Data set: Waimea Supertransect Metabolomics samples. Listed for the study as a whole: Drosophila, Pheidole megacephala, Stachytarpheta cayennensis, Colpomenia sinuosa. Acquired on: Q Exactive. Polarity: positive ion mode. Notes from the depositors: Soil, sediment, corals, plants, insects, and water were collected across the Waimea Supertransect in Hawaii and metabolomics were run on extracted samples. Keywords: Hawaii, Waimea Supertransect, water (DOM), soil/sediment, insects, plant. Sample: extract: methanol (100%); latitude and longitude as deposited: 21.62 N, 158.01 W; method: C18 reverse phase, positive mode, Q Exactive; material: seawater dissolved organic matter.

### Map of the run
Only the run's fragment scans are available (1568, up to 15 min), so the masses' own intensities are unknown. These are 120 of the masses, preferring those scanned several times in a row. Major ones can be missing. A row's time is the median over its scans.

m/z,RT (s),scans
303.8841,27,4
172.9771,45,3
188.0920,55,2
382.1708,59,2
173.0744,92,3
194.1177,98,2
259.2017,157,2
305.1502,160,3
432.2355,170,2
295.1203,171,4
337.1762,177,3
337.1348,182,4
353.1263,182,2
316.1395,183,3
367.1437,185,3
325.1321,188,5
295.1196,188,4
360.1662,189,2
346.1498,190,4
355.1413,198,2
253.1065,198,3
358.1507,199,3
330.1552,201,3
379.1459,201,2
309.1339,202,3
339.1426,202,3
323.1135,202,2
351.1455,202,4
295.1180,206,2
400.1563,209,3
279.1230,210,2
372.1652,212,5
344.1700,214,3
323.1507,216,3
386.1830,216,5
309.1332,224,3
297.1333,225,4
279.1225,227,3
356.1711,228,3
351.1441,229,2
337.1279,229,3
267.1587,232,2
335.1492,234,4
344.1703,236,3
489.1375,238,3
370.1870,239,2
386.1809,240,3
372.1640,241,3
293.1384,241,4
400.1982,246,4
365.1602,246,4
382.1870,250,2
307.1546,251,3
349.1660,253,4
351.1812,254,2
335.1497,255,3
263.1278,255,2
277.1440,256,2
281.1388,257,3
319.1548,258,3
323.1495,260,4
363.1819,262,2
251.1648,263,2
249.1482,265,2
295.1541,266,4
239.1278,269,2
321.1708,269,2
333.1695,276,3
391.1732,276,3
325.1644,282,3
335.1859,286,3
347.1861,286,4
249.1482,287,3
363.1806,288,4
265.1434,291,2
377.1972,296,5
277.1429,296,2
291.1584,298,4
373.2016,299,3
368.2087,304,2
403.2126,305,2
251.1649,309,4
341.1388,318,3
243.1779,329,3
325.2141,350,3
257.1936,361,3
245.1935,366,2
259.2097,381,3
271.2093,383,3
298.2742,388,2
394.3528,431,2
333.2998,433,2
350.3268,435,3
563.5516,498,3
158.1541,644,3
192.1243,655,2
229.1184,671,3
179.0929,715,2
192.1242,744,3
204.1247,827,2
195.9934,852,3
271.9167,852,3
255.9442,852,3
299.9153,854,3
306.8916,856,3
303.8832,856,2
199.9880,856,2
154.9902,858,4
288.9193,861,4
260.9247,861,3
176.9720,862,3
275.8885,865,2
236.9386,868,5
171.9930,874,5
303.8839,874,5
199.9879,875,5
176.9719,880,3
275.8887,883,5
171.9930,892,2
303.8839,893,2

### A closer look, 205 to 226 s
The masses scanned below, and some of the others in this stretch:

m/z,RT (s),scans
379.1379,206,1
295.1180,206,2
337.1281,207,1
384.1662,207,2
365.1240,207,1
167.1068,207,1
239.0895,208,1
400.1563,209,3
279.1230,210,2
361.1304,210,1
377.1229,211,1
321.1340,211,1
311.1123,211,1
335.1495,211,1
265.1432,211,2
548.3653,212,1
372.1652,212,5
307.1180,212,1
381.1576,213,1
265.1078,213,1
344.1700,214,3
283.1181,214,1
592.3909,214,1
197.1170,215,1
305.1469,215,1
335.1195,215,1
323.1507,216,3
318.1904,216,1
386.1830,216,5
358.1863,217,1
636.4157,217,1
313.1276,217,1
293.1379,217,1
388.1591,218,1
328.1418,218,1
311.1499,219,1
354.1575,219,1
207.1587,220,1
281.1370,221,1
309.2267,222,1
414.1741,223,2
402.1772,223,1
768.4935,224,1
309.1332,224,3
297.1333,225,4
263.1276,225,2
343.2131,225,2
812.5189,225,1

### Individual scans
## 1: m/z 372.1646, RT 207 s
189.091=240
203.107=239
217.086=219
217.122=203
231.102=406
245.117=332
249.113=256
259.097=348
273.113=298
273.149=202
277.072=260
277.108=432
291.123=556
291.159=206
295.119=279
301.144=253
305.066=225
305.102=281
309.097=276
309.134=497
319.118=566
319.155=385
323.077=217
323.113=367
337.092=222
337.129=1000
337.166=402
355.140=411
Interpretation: Reads as calcium adduct ion (CaC17H31NO3Cl+).

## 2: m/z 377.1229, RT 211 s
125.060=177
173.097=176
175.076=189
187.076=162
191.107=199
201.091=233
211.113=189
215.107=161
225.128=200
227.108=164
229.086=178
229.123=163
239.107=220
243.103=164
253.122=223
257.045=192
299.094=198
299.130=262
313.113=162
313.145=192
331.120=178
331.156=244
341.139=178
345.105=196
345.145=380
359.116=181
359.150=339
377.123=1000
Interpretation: Ion formula probably C19H21O8+.
Peaks: 377.123 C19H21O8+ precursor | 359.116 C19H19O7+ (H2O lost) | 331.120 C18H19O6+ (CH2O2 lost) | 299.130 C18H19O4+ (CH2O4 lost) | 299.094 C17H15O5+ (C2H6O3 lost) | 257.045 C14H9O5+ | 243.103 C15H15O3+ | 239.107 C16H15O2+ | 229.123 C15H17O2+ | 229.086 C14H13O3+ | 227.108 C15H15O2+ | 225.128 C16H17O+ | 215.107 C14H15O2+ | 211.113 C15H15O+ | 201.091 C13H13O2+ | 191.107 C12H15O2+ | 187.076 C12H11O2+ | 175.076 C11H11O2+ | 173.097 C12H13O+ | 125.060 C7H9O2+

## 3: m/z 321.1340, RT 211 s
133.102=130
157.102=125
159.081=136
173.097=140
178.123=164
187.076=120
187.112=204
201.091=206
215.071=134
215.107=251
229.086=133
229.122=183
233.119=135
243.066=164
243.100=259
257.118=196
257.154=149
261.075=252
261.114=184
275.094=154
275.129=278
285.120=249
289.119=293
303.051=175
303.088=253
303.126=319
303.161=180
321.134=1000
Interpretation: Likely formula C17H20O6 ([M+H]+, ion C17H21O6+).
Peaks: 321.134 C17H21O6+ precursor | 275.129 C16H19O4+ (CH2O2 lost) | 275.094 C15H15O5+ (C2H6O lost) | 261.114 C15H17O4+ (C2H4O2 lost) | 257.118 C16H17O3+ (CH2O2 + H2O lost) | 243.066 C14H11O4+ | 233.119 C14H17O3+ (C3H4O3 lost) | 229.122 C15H17O2+ (C2H4O4 lost) | 229.086 C14H13O3+ (C3H8O3 lost) | 215.107 C14H15O2+ | 215.071 C13H11O3+ | 201.091 C13H13O2+ | 187.112 C13H15O+ | 187.076 C12H11O2+ | 173.097 C12H13O+ | 159.081 C11H11O+ | 157.102 C12H13+ | 133.102 C10H13+

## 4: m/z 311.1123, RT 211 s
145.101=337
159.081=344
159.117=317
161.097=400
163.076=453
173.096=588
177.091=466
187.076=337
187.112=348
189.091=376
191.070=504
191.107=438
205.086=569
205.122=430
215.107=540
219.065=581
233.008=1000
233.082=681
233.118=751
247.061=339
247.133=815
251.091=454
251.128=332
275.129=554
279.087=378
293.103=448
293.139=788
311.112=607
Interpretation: Ion formula probably C15H19O7+. Another ion of the same compound would help confirm this.
Peaks: 311.112 C15H19O7+ precursor | 293.103 C15H17O6+ (H2O lost) | 279.087 C14H15O6+ (CH4O lost) | 247.061 C13H11O5+ | 233.118 C14H17O3+ (CH2O4 lost) | 233.082 C13H13O4+ (C2H6O3 lost) | 219.065 C12H11O4+ (C3H8O3 lost) | 215.107 C14H15O2+ (CH4O5 lost) | 205.122 C13H17O2+ | 205.086 C12H13O3+ | 191.107 C12H15O2+ | 191.070 C11H11O3+ | 189.091 C12H13O2+ | 187.112 C13H15O+ | 187.076 C12H11O2+ | 177.091 C11H13O2+ | 173.096 C12H13O+ | 163.076 C10H11O2+ | 161.097 C11H13O+ | 159.117 C12H15+ | 159.081 C11H11O+ | 145.101 C11H13+

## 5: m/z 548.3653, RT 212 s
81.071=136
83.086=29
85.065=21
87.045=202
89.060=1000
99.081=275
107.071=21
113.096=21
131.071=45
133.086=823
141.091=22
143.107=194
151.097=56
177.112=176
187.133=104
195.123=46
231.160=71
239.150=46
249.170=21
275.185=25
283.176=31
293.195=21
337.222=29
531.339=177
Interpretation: Likely formula C24H50O12 ([M+NH4]+, ion C24H54NO12+). Class: Organooxygen compounds.
Peaks: 531.339 C24H51O12+ (NH3 lost) | 239.150 C10H23O6+ | 231.160 C12H23O4+ | 195.123 C8H19O5+ | 187.133 C10H19O3+ | 177.112 C8H17O4+ | 151.097 C6H15O4+ | 143.107 C8H15O2+ | 133.086 C6H13O3+ | 131.071 C6H11O3+ | 99.081 C6H11O+ | 89.060 C4H9O2+ | 87.045 C4H7O2+ | 81.071 C6H9+

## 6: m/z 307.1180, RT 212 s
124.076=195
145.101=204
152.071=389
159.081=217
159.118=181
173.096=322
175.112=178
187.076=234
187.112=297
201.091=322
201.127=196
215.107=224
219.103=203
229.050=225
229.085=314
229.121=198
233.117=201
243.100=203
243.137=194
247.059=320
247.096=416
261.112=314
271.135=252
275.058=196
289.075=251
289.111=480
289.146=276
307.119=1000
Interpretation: Ion formula C16H19O6+; adduct and structure open. A better scan would help confirm this.
Peaks: 307.119 C16H19O6+ precursor | 261.112 C15H17O4+ (CH2O2 lost) | 233.117 C14H17O3+ (C2H2O3 lost) | 229.050 C13H9O4+ | 219.103 C13H15O3+ (C3H4O3 lost) | 215.107 C14H15O2+ (C2H4O4 lost) | 201.127 C14H17O+ | 201.091 C13H13O2+ | 187.112 C13H15O+ | 187.076 C12H11O2+ | 175.112 C12H15O+ | 173.096 C12H13O+ | 159.118 C12H15+ | 159.081 C11H11O+ | 145.101 C11H13+

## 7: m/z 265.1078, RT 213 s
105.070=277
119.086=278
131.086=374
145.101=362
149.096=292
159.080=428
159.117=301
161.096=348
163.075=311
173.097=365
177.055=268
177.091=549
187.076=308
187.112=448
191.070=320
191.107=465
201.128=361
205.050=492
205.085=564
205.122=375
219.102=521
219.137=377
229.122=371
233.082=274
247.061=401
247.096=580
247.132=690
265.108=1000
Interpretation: Ion formula C14H17O5+; adduct and structure open.
Peaks: 265.108 C14H17O5+ precursor | 233.082 C13H13O4+ (CH4O lost) | 219.102 C13H15O3+ (CH2O2 lost) | 205.050 C11H9O4+ (C3H8O lost) | 191.107 C12H15O2+ (C2H2O3 lost) | 191.070 C11H11O3+ (C3H6O2 lost) | 187.112 C13H15O+ (CH2O4 lost) | 187.076 C12H11O2+ (C2H6O3 lost) | 177.091 C11H13O2+ (C3H4O3 lost) | 177.055 C10H9O3+ (C4H8O2 lost) | 173.097 C12H13O+ (C2H4O4 lost) | 163.075 C10H11O2+ | 161.096 C11H13O+ | 159.117 C12H15+ | 159.080 C11H11O+ | 149.096 C10H13O+ | 145.101 C11H13+ | 131.086 C10H11+ | 119.086 C9H11+ | 105.070 C8H9+

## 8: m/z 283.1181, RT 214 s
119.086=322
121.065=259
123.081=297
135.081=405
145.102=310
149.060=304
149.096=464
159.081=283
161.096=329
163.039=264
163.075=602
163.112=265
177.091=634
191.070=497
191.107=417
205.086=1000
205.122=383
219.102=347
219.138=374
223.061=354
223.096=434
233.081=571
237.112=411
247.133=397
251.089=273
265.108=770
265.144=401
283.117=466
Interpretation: Ion formula C14H19O6+; adduct and structure open.
Peaks: 283.117 C14H19O6+ precursor | 265.108 C14H17O5+ (H2O lost) | 237.112 C13H17O4+ (CH2O2 lost) | 233.081 C13H13O4+ | 223.061 C11H11O5+ (C3H8O lost) | 219.102 C13H15O3+ (CH2O2 + H2O lost) | 205.122 C13H17O2+ (CH2O4 lost) | 205.086 C12H13O3+ (C2H6O3 lost) | 191.107 C12H15O2+ (C2H4O4 lost) | 177.091 C11H13O2+ | 163.112 C11H15O+ | 163.075 C10H11O2+ | 163.039 C9H7O3+ | 161.096 C11H13O+ | 159.081 C11H11O+ | 149.096 C10H13O+ | 149.060 C9H9O2+ | 145.102 C11H13+ | 135.081 C9H11O+ | 123.081 C8H11O+ | 121.065 C8H9O+ | 119.086 C9H11+

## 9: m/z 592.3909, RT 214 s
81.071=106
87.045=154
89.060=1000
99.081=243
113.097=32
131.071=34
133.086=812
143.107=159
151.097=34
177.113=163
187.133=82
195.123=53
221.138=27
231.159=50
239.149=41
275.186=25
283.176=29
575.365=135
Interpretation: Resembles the [M+NH4]+ spectrum of dodecaethylene glycol (OCCOCCOCCOCCOCCOCCOCCOCCOCCOCCOCCOCCO, m/z 564.3590); the precursor differs by +C2H4. That gives C26H54O13 ([M+NH4]+). The link is tentative.
Peaks: 575.365 C26H55O13+ (NH3 lost) | 221.138 C10H21O5+ | 177.113 C8H17O4+ | 133.086 C6H13O3+ | 131.071 C6H11O3+ | 89.060 C4H9O2+ | 87.045 C4H7O2+

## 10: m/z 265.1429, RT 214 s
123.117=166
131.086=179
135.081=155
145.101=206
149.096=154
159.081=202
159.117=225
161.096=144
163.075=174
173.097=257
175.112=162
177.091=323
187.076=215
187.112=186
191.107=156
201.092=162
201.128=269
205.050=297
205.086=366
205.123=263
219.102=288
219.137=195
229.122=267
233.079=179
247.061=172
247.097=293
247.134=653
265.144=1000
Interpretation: Ion formula C15H21O4+; adduct and structure open.
Peaks: 265.144 C15H21O4+ precursor | 247.134 C15H19O3+ (H2O lost) | 229.122 C15H17O2+ (2 H2O lost) | 219.102 C13H15O3+ (C2H6O lost) | 205.123 C13H17O2+ (C2H4O2 lost) | 205.086 C12H13O3+ (C3H8O lost) | 201.128 C14H17O+ (CH2O2 + H2O lost) | 201.092 C13H13O2+ | 191.107 C12H15O2+ (C3H6O2 lost) | 187.112 C13H15O+ (C2H6O3 lost) | 187.076 C12H11O2+ | 177.091 C11H13O2+ (C4H8O2 lost) | 175.112 C12H15O+ (C3H6O3 lost) | 173.097 C12H13O+ (C3H8O3 lost) | 163.075 C10H11O2+ | 161.096 C11H13O+ | 159.117 C12H15+ | 159.081 C11H11O+ | 149.096 C10H13O+ | 145.101 C11H13+ | 135.081 C9H11O+ | 131.086 C10H11+ | 123.117 C9H15+

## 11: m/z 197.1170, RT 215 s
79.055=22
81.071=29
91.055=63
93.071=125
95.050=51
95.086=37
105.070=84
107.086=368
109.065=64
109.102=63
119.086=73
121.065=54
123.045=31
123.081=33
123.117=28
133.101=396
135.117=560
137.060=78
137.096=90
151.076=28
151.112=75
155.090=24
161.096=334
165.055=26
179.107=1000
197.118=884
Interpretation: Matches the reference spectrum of Loliolide. Formula C11H16O3, ion [M+H]+, structure CC1(C)CC(O)CC2(C)OC(=O)C=C12.
Peaks: 197.118 C11H17O3+ precursor | 179.107 C11H15O2+ (H2O lost) | 161.096 C11H13O+ (2 H2O lost) | 151.112 C10H15O+ (CH2O2 lost) | 151.076 C9H11O2+ (C2H6O lost) | 137.096 C9H13O+ (C2H4O2 lost) | 137.060 C8H9O2+ (C3H8O lost) | 135.117 C10H15+ (CH2O3 lost) | 133.101 C10H13+ (CH2O2 + H2O lost) | 123.117 C9H15+ (C2H2O3 lost) | 123.081 C8H11O+ (C3H6O2 lost) | 123.045 C7H7O2+ (C4H10O lost) | 121.065 C8H9O+ (C3H8O2 lost) | 119.086 C9H11+ (C2H6O3 lost) | 109.102 C8H13+ (C3H4O3 lost) | 109.065 C7H9O+ (C4H8O2 lost) | 107.086 C8H11+ (C3H6O3 lost) | 105.070 C8H9+ (C3H8O3 lost) | 95.086 C7H11+ | 95.050 C6H7O+ | 93.071 C7H9+ | 91.055 C7H7+ | 81.071 C6H9+ | 79.055 C6H7+

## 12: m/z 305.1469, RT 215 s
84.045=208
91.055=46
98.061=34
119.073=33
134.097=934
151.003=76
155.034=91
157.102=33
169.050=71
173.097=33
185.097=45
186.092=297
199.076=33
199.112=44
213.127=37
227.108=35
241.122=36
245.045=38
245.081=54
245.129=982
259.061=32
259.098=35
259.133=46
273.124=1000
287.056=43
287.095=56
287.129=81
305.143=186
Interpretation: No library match. Formula: undetermined. Small ions: 134.097 C9H12N+, 84.045 C4H6NO+. Commonly read as 84.045 (glutamate or glutamine fragment), though other structures fit.

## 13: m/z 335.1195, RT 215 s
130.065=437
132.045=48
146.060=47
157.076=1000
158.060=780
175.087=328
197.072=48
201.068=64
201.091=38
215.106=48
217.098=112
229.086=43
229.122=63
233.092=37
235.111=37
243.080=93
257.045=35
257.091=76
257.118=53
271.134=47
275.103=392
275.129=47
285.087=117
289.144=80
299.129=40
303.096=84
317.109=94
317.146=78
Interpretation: Reads as calcium adduct ion (CaC8H24N4O6Na+).

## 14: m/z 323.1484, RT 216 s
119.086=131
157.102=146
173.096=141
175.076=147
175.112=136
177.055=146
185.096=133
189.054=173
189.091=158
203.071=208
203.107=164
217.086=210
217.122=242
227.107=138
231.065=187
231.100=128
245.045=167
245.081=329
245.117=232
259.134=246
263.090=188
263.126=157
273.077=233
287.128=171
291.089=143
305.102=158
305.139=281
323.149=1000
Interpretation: Ion formula C17H23O6+; adduct and structure open.
Peaks: 323.149 C17H23O6+ precursor | 305.139 C17H21O5+ (H2O lost) | 287.128 C17H19O4+ (2 H2O lost) | 259.134 C16H19O3+ (CH2O2 + H2O lost) | 245.117 C15H17O3+ (C2H6O3 lost) | 245.081 C14H13O4+ | 227.107 C15H15O2+ | 217.122 C14H17O2+ | 217.086 C13H13O3+ | 203.107 C13H15O2+ | 203.071 C12H11O3+ | 189.091 C12H13O2+ | 189.054 C11H9O3+ | 185.096 C13H13O+ | 177.055 C10H9O3+ | 175.112 C12H15O+ | 175.076 C11H11O2+ | 173.096 C12H13O+ | 157.102 C12H13+ | 119.086 C9H11+

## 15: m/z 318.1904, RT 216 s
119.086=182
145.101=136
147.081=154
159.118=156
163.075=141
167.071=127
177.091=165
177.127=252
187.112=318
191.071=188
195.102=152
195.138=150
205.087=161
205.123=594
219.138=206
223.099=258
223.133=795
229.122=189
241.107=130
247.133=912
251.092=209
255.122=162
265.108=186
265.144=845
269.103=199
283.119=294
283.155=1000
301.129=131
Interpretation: Likely formula C15H24O6 ([M+NH4]+, ion C15H28NO6+).
Peaks: 283.155 C15H23O5+ (H2O + NH3 lost) | 265.144 C15H21O4+ (2 H2O + NH3 lost) | 255.122 C13H19O5+ | 247.133 C15H19O3+ | 241.107 C12H17O5+ | 229.122 C15H17O2+ | 223.133 C13H19O3+ | 223.099 C12H15O4+ | 219.138 C14H19O2+ | 205.123 C13H17O2+ | 205.087 C12H13O3+ | 195.138 C12H19O2+ | 187.112 C13H15O+ | 177.127 C12H17O+ | 167.071 C9H11O3+ | 163.075 C10H11O2+ | 159.118 C12H15+ | 147.081 C10H11O+ | 145.101 C11H13+ | 119.086 C9H11+

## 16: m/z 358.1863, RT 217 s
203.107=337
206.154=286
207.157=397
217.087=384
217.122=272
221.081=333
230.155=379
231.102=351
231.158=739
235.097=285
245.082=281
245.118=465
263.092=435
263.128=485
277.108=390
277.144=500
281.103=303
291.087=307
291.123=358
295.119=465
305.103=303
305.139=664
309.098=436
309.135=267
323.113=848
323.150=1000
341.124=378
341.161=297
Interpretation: Ion formula C17H28NO7+; adduct and structure open.
Peaks: 341.161 C17H25O7+ (NH3 lost) | 323.150 C17H23O6+ (H2O + NH3 lost) | 309.135 C16H21O6+ | 305.139 C17H21O5+ (2 H2O + NH3 lost) | 295.119 C15H19O6+ | 291.123 C16H19O5+ | 281.103 C14H17O6+ | 277.144 C16H21O4+ | 277.108 C15H17O5+ | 263.128 C15H19O4+ | 263.092 C14H15O5+ | 245.118 C15H17O3+ | 245.082 C14H13O4+ | 231.102 C14H15O3+ | 230.155 C15H20NO+ | 217.122 C14H17O2+ | 206.154 C13H20NO+

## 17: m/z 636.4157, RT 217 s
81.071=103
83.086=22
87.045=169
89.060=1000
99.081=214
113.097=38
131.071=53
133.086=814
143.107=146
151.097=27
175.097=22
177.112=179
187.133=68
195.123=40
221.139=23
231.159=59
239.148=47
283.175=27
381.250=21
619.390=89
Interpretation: Likely formula C28H58O14 ([M+NH4]+, ion C28H62NO14+).
Peaks: 619.390 C28H59O14+ (NH3 lost) | 239.148 C10H23O6+ | 231.159 C12H23O4+ | 187.133 C10H19O3+ | 177.112 C8H17O4+ | 143.107 C8H15O2+ | 133.086 C6H13O3+ | 131.071 C6H11O3+ | 99.081 C6H11O+ | 89.060 C4H9O2+ | 87.045 C4H7O2+ | 81.071 C6H9+

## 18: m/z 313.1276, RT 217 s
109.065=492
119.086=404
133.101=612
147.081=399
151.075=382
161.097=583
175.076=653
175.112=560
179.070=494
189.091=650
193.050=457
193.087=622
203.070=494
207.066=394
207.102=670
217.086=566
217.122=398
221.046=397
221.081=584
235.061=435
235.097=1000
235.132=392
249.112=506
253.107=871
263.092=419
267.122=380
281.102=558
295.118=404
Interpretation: Ion formula C15H21O7+; adduct and structure open.
Peaks: 295.118 C15H19O6+ (H2O lost) | 281.102 C14H17O6+ (CH4O lost) | 263.092 C14H15O5+ | 253.107 C13H17O5+ (C2H4O2 lost) | 249.112 C14H17O4+ (CH2O2 + H2O lost) | 235.132 C14H19O3+ (CH2O4 lost) | 235.097 C13H15O4+ (C2H6O3 lost) | 235.061 C12H11O5+ | 221.081 C12H13O4+ (C3H8O3 lost) | 217.122 C14H17O2+ (CH4O5 lost) | 217.086 C13H13O3+ | 207.102 C12H15O3+ | 207.066 C11H11O4+ | 203.070 C12H11O3+ | 193.087 C11H13O3+ | 193.050 C10H9O4+ | 189.091 C12H13O2+ | 179.070 C10H11O3+ | 175.112 C12H15O+ | 175.076 C11H11O2+ | 161.097 C11H13O+ | 151.075 C9H11O2+ | 147.081 C10H11O+ | 133.101 C10H13+ | 119.086 C9H11+ | 109.065 C7H9O+

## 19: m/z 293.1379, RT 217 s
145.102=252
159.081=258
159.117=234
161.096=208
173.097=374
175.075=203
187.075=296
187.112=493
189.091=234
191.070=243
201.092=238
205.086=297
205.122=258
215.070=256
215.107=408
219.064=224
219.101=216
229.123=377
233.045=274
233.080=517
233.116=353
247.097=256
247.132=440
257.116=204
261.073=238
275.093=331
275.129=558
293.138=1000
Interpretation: Ion formula C16H21O5+; adduct and structure open.
Peaks: 293.138 C16H21O5+ precursor | 275.129 C16H19O4+ (H2O lost) | 247.132 C15H19O3+ (CH2O2 lost) | 247.097 C14H15O4+ (C2H6O lost) | 233.080 C13H13O4+ (C3H8O lost) | 229.123 C15H17O2+ (CH2O2 + H2O lost) | 215.107 C14H15O2+ (C2H6O3 lost) | 215.070 C13H11O3+ | 205.122 C13H17O2+ (C3H4O3 lost) | 205.086 C12H13O3+ (C4H8O2 lost) | 201.092 C13H13O2+ (C3H8O3 lost) | 191.070 C11H11O3+ | 189.091 C12H13O2+ | 187.112 C13H15O+ | 187.075 C12H11O2+ | 175.075 C11H11O2+ | 173.097 C12H13O+ | 161.096 C11H13O+ | 159.117 C12H15+ | 159.081 C11H11O+ | 145.102 C11H13+

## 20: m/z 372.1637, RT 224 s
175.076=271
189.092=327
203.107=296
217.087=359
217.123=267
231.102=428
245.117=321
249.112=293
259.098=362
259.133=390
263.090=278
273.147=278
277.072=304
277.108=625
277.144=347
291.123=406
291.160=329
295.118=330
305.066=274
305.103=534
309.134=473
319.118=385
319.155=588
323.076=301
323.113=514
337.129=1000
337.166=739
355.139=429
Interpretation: Likely formula C17H22O8 ([M+NH4]+, ion C17H26NO8+).
Peaks: 355.139 C17H23O8+ (NH3 lost) | 337.129 C17H21O7+ (H2O + NH3 lost) | 323.113 C16H19O7+ | 319.118 C17H19O6+ (2 H2O + NH3 lost) | 309.134 C16H21O6+ (CH5NO2 lost) | 305.103 C16H17O6+ | 295.118 C15H19O6+ (C2H7NO2 lost) | 291.123 C16H19O5+ | 277.144 C16H21O4+ (CH5NO4 lost) | 277.108 C15H17O5+ | 277.072 C14H13O6+ | 259.133 C16H19O3+ | 259.098 C15H15O4+ | 249.112 C14H17O4+ | 245.117 C15H17O3+ | 231.102 C14H15O3+ | 217.123 C14H17O2+ | 203.107 C13H15O2+ | 189.092 C12H13O2+ | 175.076 C11H11O2+
Possible structures for C17H22O8 [M+NH4]+ (probability): COC(=O)C1C2(C)C(=O)OC(O)C2(C)C2(O)CCC3(C)OC(=O)CC132: 20% | something else: 80%

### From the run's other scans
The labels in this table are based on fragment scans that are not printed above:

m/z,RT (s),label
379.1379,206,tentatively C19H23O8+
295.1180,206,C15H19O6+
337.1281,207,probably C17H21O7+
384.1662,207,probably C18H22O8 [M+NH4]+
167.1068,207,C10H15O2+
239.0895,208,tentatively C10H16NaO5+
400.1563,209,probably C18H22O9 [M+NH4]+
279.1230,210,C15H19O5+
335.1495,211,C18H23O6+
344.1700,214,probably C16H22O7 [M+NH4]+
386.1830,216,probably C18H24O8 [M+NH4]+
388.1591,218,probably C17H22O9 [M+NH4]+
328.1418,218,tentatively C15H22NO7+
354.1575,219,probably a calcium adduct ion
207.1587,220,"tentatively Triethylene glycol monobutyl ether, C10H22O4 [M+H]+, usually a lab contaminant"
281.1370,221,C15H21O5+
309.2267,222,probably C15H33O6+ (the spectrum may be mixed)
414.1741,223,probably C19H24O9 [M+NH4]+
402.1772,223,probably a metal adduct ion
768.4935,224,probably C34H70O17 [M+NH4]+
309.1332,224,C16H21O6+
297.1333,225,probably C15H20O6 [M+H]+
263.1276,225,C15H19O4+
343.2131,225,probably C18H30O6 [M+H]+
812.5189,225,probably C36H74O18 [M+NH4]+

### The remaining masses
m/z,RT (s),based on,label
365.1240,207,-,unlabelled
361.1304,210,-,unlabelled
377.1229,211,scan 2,tentatively C19H21O8+
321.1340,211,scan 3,probably C17H20O6 [M+H]+
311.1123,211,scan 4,tentatively C15H19O7+
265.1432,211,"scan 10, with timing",probably [M+H-2H2O]+ of the molecule that gives 318.1904 (C15H24O6)
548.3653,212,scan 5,"probably C24H50O12 [M+NH4]+, in a PEG-type series, so probably a contaminant"
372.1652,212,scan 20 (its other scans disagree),probably C17H22O8 [M+NH4]+
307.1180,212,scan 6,probably C16H19O6+
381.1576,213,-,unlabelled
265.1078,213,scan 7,C14H17O5+
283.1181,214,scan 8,C14H19O6+
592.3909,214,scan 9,"probably C26H54O13 [M+NH4]+, in a PEG-type series, so probably a contaminant"
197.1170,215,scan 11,"putatively Loliolide, C11H16O3 [M+H]+"
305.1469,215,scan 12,unlabelled
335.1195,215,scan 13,probably a calcium adduct ion
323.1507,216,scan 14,C17H23O6+
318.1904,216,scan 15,probably C15H24O6 [M+NH4]+
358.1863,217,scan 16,C17H28NO7+
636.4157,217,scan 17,"probably C28H58O14 [M+NH4]+, in a PEG-type series, so probably a contaminant"
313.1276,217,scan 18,C15H21O7+
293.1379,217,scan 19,C16H21O5+
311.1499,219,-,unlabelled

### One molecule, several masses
- At 216 s, 2 masses probably come from one molecule, C15H24O6: 318.1904 [M+NH4]+ and 265.1432 [M+H-2H2O]+.